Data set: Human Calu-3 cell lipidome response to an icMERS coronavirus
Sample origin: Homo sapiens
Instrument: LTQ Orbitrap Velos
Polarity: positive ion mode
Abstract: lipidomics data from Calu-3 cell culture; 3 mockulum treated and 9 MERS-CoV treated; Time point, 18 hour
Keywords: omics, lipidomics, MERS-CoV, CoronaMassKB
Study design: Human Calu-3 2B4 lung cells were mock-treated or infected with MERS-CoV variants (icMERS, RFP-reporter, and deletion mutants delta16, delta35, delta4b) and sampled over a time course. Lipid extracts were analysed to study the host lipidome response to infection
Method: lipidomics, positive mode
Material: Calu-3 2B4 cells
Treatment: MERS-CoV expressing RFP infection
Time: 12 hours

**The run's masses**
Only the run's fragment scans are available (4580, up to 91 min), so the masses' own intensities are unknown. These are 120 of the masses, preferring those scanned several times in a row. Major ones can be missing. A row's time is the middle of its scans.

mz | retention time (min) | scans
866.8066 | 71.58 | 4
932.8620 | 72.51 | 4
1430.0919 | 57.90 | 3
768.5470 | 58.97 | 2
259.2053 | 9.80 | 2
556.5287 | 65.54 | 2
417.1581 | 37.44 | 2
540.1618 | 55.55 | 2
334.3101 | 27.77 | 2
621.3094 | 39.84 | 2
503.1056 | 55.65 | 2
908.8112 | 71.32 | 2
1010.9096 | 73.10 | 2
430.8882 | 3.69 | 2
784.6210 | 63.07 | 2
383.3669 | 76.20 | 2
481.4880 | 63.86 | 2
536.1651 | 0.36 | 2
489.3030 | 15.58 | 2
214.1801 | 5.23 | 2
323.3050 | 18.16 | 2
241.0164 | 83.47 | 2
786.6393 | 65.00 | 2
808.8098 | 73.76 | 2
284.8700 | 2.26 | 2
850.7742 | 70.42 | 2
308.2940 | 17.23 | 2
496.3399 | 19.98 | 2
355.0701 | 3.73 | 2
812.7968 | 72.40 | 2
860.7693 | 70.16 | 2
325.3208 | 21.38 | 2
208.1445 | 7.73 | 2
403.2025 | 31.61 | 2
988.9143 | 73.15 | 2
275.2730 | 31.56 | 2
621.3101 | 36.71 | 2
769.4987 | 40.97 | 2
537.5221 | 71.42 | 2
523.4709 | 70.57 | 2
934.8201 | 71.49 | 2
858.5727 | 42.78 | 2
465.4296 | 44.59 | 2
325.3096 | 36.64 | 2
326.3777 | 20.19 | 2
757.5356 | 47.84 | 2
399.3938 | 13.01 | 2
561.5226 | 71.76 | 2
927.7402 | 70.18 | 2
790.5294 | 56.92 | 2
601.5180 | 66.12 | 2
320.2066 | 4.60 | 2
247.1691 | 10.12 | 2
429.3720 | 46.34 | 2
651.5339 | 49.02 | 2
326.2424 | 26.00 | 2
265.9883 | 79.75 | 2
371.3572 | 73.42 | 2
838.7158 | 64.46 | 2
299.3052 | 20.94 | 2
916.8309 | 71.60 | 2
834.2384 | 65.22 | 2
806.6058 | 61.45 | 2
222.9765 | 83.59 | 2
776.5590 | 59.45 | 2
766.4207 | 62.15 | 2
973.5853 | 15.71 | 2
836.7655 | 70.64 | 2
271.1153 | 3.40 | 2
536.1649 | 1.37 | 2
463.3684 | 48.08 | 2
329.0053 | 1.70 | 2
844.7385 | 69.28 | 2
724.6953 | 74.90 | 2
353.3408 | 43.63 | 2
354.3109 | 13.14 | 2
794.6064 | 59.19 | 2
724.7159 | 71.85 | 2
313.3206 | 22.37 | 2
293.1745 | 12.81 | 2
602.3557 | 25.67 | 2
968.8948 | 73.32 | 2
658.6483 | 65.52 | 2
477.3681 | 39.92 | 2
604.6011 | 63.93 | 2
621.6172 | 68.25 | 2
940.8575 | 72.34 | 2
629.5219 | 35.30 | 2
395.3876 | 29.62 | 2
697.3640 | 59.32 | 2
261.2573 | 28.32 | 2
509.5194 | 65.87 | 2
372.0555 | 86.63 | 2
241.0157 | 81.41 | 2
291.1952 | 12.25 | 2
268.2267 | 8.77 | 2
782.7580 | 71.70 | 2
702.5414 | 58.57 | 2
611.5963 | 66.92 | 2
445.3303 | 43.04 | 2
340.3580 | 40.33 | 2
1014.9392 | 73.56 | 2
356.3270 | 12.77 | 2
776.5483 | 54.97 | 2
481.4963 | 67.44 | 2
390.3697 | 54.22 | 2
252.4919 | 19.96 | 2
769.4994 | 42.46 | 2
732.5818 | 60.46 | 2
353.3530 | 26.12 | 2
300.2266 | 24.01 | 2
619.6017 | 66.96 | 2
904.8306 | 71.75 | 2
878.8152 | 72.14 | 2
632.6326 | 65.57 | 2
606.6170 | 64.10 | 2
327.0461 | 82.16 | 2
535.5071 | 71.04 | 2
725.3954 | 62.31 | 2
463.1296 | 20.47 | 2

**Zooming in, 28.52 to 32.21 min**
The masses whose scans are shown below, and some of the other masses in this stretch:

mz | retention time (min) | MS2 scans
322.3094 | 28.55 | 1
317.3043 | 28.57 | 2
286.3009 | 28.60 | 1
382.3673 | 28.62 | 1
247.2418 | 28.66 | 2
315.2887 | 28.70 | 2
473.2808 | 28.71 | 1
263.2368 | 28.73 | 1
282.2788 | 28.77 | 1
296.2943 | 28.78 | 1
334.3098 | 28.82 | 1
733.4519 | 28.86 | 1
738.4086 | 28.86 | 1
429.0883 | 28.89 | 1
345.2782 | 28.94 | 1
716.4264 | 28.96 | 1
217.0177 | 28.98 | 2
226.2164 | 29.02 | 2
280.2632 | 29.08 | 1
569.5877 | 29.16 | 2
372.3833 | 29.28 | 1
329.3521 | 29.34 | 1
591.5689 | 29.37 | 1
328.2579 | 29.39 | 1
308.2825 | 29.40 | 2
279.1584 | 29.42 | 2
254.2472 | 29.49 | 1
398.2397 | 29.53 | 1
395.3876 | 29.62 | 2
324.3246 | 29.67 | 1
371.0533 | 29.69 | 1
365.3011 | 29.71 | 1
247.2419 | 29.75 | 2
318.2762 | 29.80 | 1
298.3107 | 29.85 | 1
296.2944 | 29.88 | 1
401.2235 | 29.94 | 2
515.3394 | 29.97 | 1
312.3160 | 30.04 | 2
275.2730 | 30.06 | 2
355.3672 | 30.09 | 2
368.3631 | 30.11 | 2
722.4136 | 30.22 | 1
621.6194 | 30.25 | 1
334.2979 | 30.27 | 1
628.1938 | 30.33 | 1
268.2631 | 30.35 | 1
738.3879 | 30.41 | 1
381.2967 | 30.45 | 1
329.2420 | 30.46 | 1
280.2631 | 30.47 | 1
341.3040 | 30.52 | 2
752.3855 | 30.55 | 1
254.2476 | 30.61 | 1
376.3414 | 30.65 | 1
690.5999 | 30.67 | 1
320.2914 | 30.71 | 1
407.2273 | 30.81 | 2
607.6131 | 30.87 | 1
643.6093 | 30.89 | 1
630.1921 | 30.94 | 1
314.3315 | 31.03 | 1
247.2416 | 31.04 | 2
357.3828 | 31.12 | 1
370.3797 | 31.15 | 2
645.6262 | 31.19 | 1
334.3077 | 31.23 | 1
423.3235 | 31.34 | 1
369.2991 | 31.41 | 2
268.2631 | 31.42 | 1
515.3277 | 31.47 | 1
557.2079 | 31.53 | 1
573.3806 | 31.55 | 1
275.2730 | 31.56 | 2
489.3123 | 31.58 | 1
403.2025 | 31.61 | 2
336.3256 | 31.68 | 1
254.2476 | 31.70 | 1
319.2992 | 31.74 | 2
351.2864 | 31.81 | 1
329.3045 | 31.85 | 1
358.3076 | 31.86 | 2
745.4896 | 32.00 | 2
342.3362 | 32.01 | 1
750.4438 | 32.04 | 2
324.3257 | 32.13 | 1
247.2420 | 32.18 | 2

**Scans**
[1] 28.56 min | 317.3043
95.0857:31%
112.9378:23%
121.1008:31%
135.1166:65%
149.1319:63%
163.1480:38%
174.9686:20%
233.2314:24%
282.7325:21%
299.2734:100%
Ion formula C19H41O3+; adduct and structure open. A better scan would help confirm this.

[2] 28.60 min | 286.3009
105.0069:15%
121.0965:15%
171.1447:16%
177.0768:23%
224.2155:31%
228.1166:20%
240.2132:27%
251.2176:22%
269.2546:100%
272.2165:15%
Not annotated.

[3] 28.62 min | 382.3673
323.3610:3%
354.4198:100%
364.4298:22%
Ion formula probably C24H48NO2+. Much of the strong signal is not assigned to this ion.

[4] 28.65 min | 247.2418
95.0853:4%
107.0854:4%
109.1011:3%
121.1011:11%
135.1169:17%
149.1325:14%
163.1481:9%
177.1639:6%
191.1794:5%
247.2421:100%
Ion formula C18H31+; adduct and structure open.
Assigned peaks: 95.0853 C7H11+; 107.0854 C8H11+; 109.1011 C8H13+; 121.1011 C9H13+; 135.1169 C10H15+; 149.1325 C11H17+; 163.1481 C12H19+; 177.1639 C13H21+; 191.1794 C14H23+; 247.2421 C18H31+ precursor

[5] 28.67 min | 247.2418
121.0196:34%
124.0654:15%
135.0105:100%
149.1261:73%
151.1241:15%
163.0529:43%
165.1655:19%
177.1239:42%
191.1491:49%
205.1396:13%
Ion formula C18H31+; adduct and structure open. A better scan would help confirm this. Much of the strong signal is not assigned to this ion.

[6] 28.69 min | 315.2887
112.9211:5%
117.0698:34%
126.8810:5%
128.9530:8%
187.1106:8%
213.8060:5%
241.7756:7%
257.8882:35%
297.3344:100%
Ion formula probably C19H39O3+. A better scan would help confirm this.

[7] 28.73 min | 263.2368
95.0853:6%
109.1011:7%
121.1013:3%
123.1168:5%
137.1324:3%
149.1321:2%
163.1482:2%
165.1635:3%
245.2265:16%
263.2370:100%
Probably FA 18:2, C18H32O2, as [M+H-H2O]+.
Assigned peaks: 95.0853 C7H11+; 109.1011 C8H13+; 121.1013 C9H13+; 123.1168 C9H15+; 137.1324 C10H17+; 149.1321 C11H17+; 163.1482 C12H19+; 165.1635 C12H21+; 245.2265 C18H29+; 263.2370 C18H31O+ precursor

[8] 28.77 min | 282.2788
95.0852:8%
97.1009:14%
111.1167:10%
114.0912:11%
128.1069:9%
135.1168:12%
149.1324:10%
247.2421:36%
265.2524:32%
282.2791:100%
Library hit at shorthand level: FA 18:1 amide | C18H35NO | [M+H]+.
Assigned peaks: 95.0852 C7H11+; 97.1009 C7H13+; 111.1167 C8H15+; 114.0912 C6H12NO+; 128.1069 C7H14NO+; 135.1168 C10H15+; 149.1324 C11H17+; 247.2421 C18H31+; 265.2524 C18H33O+; 282.2791 C18H36NO+ precursor

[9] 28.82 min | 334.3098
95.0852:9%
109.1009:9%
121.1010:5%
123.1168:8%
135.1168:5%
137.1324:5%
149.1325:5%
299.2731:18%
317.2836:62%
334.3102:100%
Ion formula C22H40NO+; adduct and structure open.
Assigned peaks: 95.0852 C7H11+; 109.1009 C8H13+; 121.1010 C9H13+; 123.1168 C9H15+; 135.1168 C10H15+; 137.1324 C10H17+; 149.1325 C11H17+; 299.2731 C22H35+; 317.2836 C22H37O+; 334.3102 C22H40NO+ precursor

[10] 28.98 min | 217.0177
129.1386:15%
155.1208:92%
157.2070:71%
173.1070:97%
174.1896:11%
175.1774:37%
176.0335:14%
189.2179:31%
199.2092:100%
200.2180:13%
Unknown.

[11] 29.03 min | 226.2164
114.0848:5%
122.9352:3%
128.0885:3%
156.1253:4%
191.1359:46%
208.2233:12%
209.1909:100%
Ion formula C14H28NO+; adduct and structure open. A better scan would help confirm this.
Assigned peaks: 209.1909 C14H25O+

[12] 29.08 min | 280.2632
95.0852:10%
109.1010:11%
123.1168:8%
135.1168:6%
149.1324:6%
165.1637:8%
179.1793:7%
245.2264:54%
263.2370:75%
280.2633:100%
Ion formula C18H34NO+; adduct and structure open. Likely class: Fatty Acyls.
Assigned peaks: 95.0852 C7H11+; 109.1010 C8H13+; 123.1168 C9H15+; 135.1168 C10H15+; 149.1324 C11H17+; 165.1637 C12H21+; 179.1793 C13H23+; 245.2264 C18H29+; 263.2370 C18H31O+; 280.2633 C18H34NO+ precursor

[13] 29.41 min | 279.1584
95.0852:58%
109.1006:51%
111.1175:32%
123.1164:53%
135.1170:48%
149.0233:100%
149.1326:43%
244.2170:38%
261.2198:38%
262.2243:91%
Likely formula C16H22O4 ([M+H]+, ion C16H23O4+). Likely class: Benzene and substituted derivatives.
Assigned peaks: 95.0852 C7H11+; 109.1006 C8H13+; 111.1175 C8H15+; 123.1164 C9H15+; 135.1170 C10H15+; 149.0233 C8H5O3+; 149.1326 C11H17+

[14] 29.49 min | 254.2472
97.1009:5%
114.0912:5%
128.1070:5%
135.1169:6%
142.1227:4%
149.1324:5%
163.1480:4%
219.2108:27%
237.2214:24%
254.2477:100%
Likely formula C16H31NO ([M+H]+, ion C16H32NO+). Likely class: Fatty Acyls.
Assigned peaks: 97.1009 C7H13+; 114.0912 C6H12NO+; 128.1070 C7H14NO+; 135.1169 C10H15+; 142.1227 C8H16NO+; 219.2108 C16H27+; 237.2214 C16H29O+; 254.2477 C16H32NO+ precursor

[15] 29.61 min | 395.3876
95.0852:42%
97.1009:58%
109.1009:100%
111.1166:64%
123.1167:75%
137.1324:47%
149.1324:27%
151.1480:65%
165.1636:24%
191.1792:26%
Likely formula C26H50O2 ([M+H]+, ion C26H51O2+).
Assigned peaks: 95.0852 C7H11+; 97.1009 C7H13+; 109.1009 C8H13+; 111.1166 C8H15+; 123.1167 C9H15+; 137.1324 C10H17+; 149.1324 C11H17+; 151.1480 C11H19+; 165.1636 C12H21+; 191.1792 C14H23+

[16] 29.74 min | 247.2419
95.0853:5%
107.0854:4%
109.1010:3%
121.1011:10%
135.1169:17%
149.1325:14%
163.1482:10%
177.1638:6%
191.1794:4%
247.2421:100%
Ion formula C18H31+; adduct and structure open.
Assigned peaks: 95.0853 C7H11+; 107.0854 C8H11+; 109.1010 C8H13+; 121.1011 C9H13+; 135.1169 C10H15+; 149.1325 C11H17+; 163.1482 C12H19+; 177.1638 C13H21+; 191.1794 C14H23+; 247.2421 C18H31+ precursor

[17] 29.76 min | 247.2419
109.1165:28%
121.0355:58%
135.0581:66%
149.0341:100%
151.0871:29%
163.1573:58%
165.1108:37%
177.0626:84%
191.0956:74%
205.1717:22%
Ion formula C18H31+; adduct and structure open. A better scan would help confirm this. Much of the strong signal is not assigned to this ion.

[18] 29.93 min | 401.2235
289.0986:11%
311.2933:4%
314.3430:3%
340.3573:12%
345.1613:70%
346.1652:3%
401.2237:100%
Tentative formulas, best first: C24H34O3P+, score 0.10. Neutral losses: C4H8 to 345.1613.

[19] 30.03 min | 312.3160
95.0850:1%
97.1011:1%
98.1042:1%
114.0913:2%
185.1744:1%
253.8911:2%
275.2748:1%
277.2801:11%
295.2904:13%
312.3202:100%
Neutral losses: NH3 to 295.2904, H2O + NH3 to 277.2801. Low-mass fragments fit 97.1011 C7H13+, 95.0850 C7H11+.

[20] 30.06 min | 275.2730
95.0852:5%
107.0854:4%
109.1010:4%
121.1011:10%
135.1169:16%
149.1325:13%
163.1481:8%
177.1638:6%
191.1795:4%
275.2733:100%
Ion formula C20H35+; adduct and structure open.
Assigned peaks: 95.0852 C7H11+; 107.0854 C8H11+; 109.1010 C8H13+; 121.1011 C9H13+; 135.1169 C10H15+; 149.1325 C11H17+; 163.1481 C12H19+; 177.1638 C13H21+; 191.1795 C14H23+; 275.2733 C20H35+ precursor

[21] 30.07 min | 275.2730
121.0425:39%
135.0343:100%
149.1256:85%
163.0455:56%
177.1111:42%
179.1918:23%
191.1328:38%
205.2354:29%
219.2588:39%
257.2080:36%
Ion formula C20H35+; adduct and structure open. A better scan would help confirm this. Much of the strong signal is not assigned to this ion.

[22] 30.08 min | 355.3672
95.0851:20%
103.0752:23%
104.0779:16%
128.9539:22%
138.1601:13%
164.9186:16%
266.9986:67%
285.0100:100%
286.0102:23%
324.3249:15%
Likely siloxane background ion.

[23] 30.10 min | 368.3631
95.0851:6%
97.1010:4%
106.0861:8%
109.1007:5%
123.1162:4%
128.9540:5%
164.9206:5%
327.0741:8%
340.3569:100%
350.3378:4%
Tentative formulas, best first: C22H46N3O+, score 0.28. Low-mass fragments fit 106.0861 C4H12NO2+, 95.0851 C7H11+.

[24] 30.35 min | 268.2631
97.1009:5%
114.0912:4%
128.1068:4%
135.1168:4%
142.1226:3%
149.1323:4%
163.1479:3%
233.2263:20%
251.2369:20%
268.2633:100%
Ion formula C17H34NO+; adduct and structure open.
Assigned peaks: 97.1009 C7H13+; 114.0912 C6H12NO+; 128.1068 C7H14NO+; 135.1168 C10H15+; 142.1226 C8H16NO+; 233.2263 C17H29+; 251.2369 C17H31O+; 268.2633 C17H34NO+ precursor

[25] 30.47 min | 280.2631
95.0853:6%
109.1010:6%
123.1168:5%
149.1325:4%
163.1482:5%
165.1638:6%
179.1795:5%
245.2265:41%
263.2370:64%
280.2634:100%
Ion formula C18H34NO+; adduct and structure open.
Assigned peaks: 95.0853 C7H11+; 109.1010 C8H13+; 123.1168 C9H15+; 149.1325 C11H17+; 163.1482 C12H19+; 165.1638 C12H21+; 179.1795 C13H23+; 245.2265 C18H29+; 263.2370 C18H31O+; 280.2634 C18H34NO+ precursor

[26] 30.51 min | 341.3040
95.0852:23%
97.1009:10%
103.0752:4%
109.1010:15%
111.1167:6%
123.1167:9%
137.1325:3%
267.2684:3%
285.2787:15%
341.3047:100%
Ion formula C21H41O3+; adduct and structure open. Likely class: Glycerolipids.
Assigned peaks: 95.0852 C7H11+; 97.1009 C7H13+; 103.0752 C5H11O2+; 109.1010 C8H13+; 111.1167 C8H15+; 123.1167 C9H15+; 137.1325 C10H17+; 267.2684 C18H35O+; 285.2787 C18H37O2+; 341.3047 C21H41O3+ precursor

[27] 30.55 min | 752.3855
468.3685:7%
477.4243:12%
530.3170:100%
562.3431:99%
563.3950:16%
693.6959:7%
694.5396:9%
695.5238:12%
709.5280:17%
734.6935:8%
Tentative formulas, best first: C38H58NO14+, score 0.25.

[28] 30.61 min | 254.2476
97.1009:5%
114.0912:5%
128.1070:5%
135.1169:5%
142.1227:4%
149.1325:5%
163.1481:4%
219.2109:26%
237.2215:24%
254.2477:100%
Likely formula C16H31NO ([M+H]+, ion C16H32NO+). Likely class: Fatty Acyls.
Assigned peaks: 97.1009 C7H13+; 114.0912 C6H12NO+; 128.1070 C7H14NO+; 135.1169 C10H15+; 142.1227 C8H16NO+; 219.2109 C16H27+; 237.2215 C16H29O+; 254.2477 C16H32NO+ precursor

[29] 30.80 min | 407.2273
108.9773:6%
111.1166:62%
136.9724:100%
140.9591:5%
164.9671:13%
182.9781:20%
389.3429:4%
Likely formula C20H38O4S2 ([M+H]+, ion C20H39O4S2+).
Ranked candidates for C20H38O4S2 [M+H]+: 26% CCCCC(CC)COC(=O)CSSCC(=O)OCC(CC)CCCC; 12% CC(C)CCCCCOC(=O)CSSCC(=O)OCCCCCC(C)C; 6% octyl 2-[(2-octoxy-2-oxoethyl)disulfanyl]acetate, CCCCCCCCOC(=O)CSSCC(=O)OCCCCCCCC; 56% none of these
Assigned peaks: 108.9773 C2H5OS2+; 111.1166 C8H15+; 136.9724 C3H5O2S2+; 164.9671 C4H5O3S2+; 182.9781 C4H7O4S2+

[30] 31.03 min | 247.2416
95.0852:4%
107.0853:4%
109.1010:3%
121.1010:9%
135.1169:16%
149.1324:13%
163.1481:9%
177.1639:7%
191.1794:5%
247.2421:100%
Ion formula C18H31+; adduct and structure open.
Assigned peaks: 95.0852 C7H11+; 107.0853 C8H11+; 109.1010 C8H13+; 121.1010 C9H13+; 135.1169 C10H15+; 149.1324 C11H17+; 163.1481 C12H19+; 177.1639 C13H21+; 191.1794 C14H23+; 247.2421 C18H31+ precursor

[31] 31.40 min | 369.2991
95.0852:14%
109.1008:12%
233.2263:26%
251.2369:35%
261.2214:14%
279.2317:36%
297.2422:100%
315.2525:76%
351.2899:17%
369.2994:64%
Ion formula C22H41O4+; adduct and structure open.
Ranked candidates: 25% 1,6-dioxacyclotetracosane-7,24-dione, O=C1CCCCCCCCCCCCCCCCC(=O)OCCCCO1 as [M+H]+; 4% O=C(O)CCCCCCCCCCCCCCCCC(=O)OCCCCO as [M+H-H2O]+ (in silico); 71% none of these
Assigned peaks: 95.0852 C7H11+; 109.1008 C8H13+; 233.2263 C17H29+; 251.2369 C17H31O+; 279.2317 C18H31O2+; 297.2422 C18H33O3+; 315.2525 C18H35O4+; 351.2899 C22H39O3+; 369.2994 C22H41O4+ precursor

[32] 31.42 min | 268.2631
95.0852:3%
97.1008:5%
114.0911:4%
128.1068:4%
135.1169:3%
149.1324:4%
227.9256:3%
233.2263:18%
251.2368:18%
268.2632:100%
Ion formula C17H34NO+; adduct and structure open.
Assigned peaks: 95.0852 C7H11+; 97.1008 C7H13+; 114.0911 C6H12NO+; 128.1068 C7H14NO+; 135.1169 C10H15+; 233.2263 C17H29+; 251.2368 C17H31O+; 268.2632 C17H34NO+ precursor

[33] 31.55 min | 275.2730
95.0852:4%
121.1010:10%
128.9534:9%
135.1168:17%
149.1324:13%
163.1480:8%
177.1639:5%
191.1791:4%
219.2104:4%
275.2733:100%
Ion formula C20H35+; adduct and structure open. Likely class: Unsaturated hydrocarbons.
Assigned peaks: 95.0852 C7H11+; 121.1010 C9H13+; 135.1168 C10H15+; 149.1324 C11H17+; 163.1480 C12H19+; 177.1639 C13H21+; 191.1791 C14H23+; 219.2104 C16H27+; 275.2733 C20H35+ precursor

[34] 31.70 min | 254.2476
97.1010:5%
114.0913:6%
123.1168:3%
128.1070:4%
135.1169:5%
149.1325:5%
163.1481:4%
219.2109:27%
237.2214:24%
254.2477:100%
Likely formula C16H31NO ([M+H]+, ion C16H32NO+). Likely class: Fatty Acyls.
Assigned peaks: 97.1010 C7H13+; 114.0913 C6H12NO+; 123.1168 C9H15+; 128.1070 C7H14NO+; 135.1169 C10H15+; 219.2109 C16H27+; 237.2214 C16H29O+; 254.2477 C16H32NO+ precursor

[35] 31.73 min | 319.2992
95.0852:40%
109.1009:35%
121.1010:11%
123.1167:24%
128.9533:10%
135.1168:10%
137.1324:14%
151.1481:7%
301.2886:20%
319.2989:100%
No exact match. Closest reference: FA 18:2 ([M+H-H2O]+ 263.2369), shifted by +56.0626 (+C4H8). Ion formula C22H39O+. Reads as C4H8 more (longer chain). The scaffold is a hypothesis.
Assigned peaks: 95.0852 C7H11+; 109.1009 C8H13+; 121.1010 C9H13+; 123.1167 C9H15+; 135.1168 C10H15+; 137.1324 C10H17+; 151.1481 C11H19+; 301.2886 C22H37+; 319.2989 C22H39O+ precursor

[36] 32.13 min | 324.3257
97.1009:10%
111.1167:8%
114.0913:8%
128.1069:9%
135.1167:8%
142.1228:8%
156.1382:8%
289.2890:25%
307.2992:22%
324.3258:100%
Likely formula C21H41NO ([M+H]+, ion C21H42NO+). Likely class: Fatty Acyls.
Assigned peaks: 97.1009 C7H13+; 111.1167 C8H15+; 114.0913 C6H12NO+; 128.1069 C7H14NO+; 135.1167 C10H15+; 142.1228 C8H16NO+; 156.1382 C9H18NO+; 289.2890 C21H37+; 307.2992 C21H39O+; 324.3258 C21H42NO+ precursor

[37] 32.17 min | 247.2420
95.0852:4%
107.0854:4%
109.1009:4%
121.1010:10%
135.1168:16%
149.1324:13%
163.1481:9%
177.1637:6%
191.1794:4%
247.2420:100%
Ion formula C18H31+; adduct and structure open.
Assigned peaks: 95.0852 C7H11+; 107.0854 C8H11+; 109.1009 C8H13+; 121.1010 C9H13+; 135.1168 C10H15+; 149.1324 C11H17+; 163.1481 C12H19+; 177.1637 C13H21+; 191.1794 C14H23+; 247.2420 C18H31+ precursor

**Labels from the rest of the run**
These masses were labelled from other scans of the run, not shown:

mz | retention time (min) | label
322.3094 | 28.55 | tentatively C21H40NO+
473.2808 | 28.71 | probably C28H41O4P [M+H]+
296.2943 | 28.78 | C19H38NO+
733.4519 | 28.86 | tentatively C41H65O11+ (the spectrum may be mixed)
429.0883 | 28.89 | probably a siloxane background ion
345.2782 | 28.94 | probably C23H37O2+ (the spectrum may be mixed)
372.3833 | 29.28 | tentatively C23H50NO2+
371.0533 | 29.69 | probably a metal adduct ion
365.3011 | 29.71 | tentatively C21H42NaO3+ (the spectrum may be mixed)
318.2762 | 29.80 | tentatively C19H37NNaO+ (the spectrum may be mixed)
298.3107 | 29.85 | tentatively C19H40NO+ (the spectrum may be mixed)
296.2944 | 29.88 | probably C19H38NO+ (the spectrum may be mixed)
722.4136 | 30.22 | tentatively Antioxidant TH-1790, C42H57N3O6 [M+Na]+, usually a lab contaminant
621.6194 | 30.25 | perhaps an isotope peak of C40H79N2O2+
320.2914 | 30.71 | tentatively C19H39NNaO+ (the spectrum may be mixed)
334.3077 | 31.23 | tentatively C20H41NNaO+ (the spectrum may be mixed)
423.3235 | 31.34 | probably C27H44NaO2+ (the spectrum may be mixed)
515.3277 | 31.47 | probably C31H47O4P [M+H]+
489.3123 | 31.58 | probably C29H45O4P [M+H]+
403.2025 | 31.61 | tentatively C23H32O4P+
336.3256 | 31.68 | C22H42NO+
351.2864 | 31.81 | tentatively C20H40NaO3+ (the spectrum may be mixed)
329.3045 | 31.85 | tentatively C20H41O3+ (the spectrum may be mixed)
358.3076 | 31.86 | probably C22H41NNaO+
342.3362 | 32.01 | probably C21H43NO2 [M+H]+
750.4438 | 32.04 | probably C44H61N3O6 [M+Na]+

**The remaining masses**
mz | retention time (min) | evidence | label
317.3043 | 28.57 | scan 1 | probably C19H41O3+
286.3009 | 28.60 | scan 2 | unknown
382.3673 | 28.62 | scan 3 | tentatively C24H48NO2+ (the spectrum may be mixed)
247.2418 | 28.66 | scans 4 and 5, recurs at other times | C18H31+ (perhaps background, or a peak's tail)
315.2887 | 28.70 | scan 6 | tentatively C19H39O3+
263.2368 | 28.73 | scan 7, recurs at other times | likely FA 18:2, C18H32O2 [M+H-H2O]+ (perhaps background, or a peak's tail)
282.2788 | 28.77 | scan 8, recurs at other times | putatively FA 18:1 amide, C18H35NO [M+H]+, usually a lab contaminant (perhaps background, or a peak's tail)
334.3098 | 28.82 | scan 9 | C22H40NO+
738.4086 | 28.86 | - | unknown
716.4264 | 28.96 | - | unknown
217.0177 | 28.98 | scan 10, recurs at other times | unknown (perhaps background, or a peak's tail)
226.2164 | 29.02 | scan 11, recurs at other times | probably C14H28NO+ (perhaps background, or a peak's tail)
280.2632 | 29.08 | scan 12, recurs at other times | C18H34NO+ (perhaps background, or a peak's tail)
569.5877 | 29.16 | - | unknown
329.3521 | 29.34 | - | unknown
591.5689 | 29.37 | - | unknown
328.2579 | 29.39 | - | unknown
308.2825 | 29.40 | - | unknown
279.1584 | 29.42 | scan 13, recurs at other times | probably C16H22O4 [M+H]+ (perhaps background, or a peak's tail)
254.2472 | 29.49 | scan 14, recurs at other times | probably C16H31NO [M+H]+ (perhaps background, or a peak's tail)
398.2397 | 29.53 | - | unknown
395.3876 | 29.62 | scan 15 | probably C26H50O2 [M+H]+
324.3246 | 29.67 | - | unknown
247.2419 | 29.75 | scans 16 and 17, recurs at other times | C18H31+ (perhaps background, or a peak's tail)
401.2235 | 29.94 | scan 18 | unknown
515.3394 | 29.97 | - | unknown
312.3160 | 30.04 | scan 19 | unknown
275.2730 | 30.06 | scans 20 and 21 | C20H35+
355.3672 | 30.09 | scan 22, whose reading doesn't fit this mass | unknown
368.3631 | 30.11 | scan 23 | unknown
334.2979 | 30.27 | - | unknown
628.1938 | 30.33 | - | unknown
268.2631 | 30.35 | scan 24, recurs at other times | C17H34NO+ (perhaps background, or a peak's tail)
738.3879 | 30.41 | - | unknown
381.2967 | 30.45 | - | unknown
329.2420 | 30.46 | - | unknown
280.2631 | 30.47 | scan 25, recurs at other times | C18H34NO+ (perhaps background, or a peak's tail)
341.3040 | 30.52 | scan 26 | C21H41O3+
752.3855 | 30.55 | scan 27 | unknown
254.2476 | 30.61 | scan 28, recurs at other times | probably C16H31NO [M+H]+ (perhaps background, or a peak's tail)
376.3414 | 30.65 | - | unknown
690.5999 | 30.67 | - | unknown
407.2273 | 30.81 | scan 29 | probably C20H38O4S2 [M+H]+
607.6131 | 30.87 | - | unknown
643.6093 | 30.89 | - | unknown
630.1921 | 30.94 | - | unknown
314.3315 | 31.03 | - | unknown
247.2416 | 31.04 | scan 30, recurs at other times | C18H31+ (perhaps background, or a peak's tail)
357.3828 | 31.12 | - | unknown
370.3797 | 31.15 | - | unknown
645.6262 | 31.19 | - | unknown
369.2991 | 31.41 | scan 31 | C22H41O4+
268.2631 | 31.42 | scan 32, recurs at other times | C17H34NO+ (perhaps background, or a peak's tail)
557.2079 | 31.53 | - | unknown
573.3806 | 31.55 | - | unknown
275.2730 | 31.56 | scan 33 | C20H35+
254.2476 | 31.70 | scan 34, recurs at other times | probably C16H31NO [M+H]+ (perhaps background, or a peak's tail)
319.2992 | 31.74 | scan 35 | C22H39O+
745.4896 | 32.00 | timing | probably [M+NH4]+ of the molecule that gives 750.4438 (C44H61N3O6)
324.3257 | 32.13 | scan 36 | probably C21H41NO [M+H]+
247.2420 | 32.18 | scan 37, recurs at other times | C18H31+ (perhaps background, or a peak's tail)

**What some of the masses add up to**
- At 32.04 min, 2 masses probably come from one molecule, C44H61N3O6: 750.4438 [M+Na]+ and 745.4896 [M+NH4]+.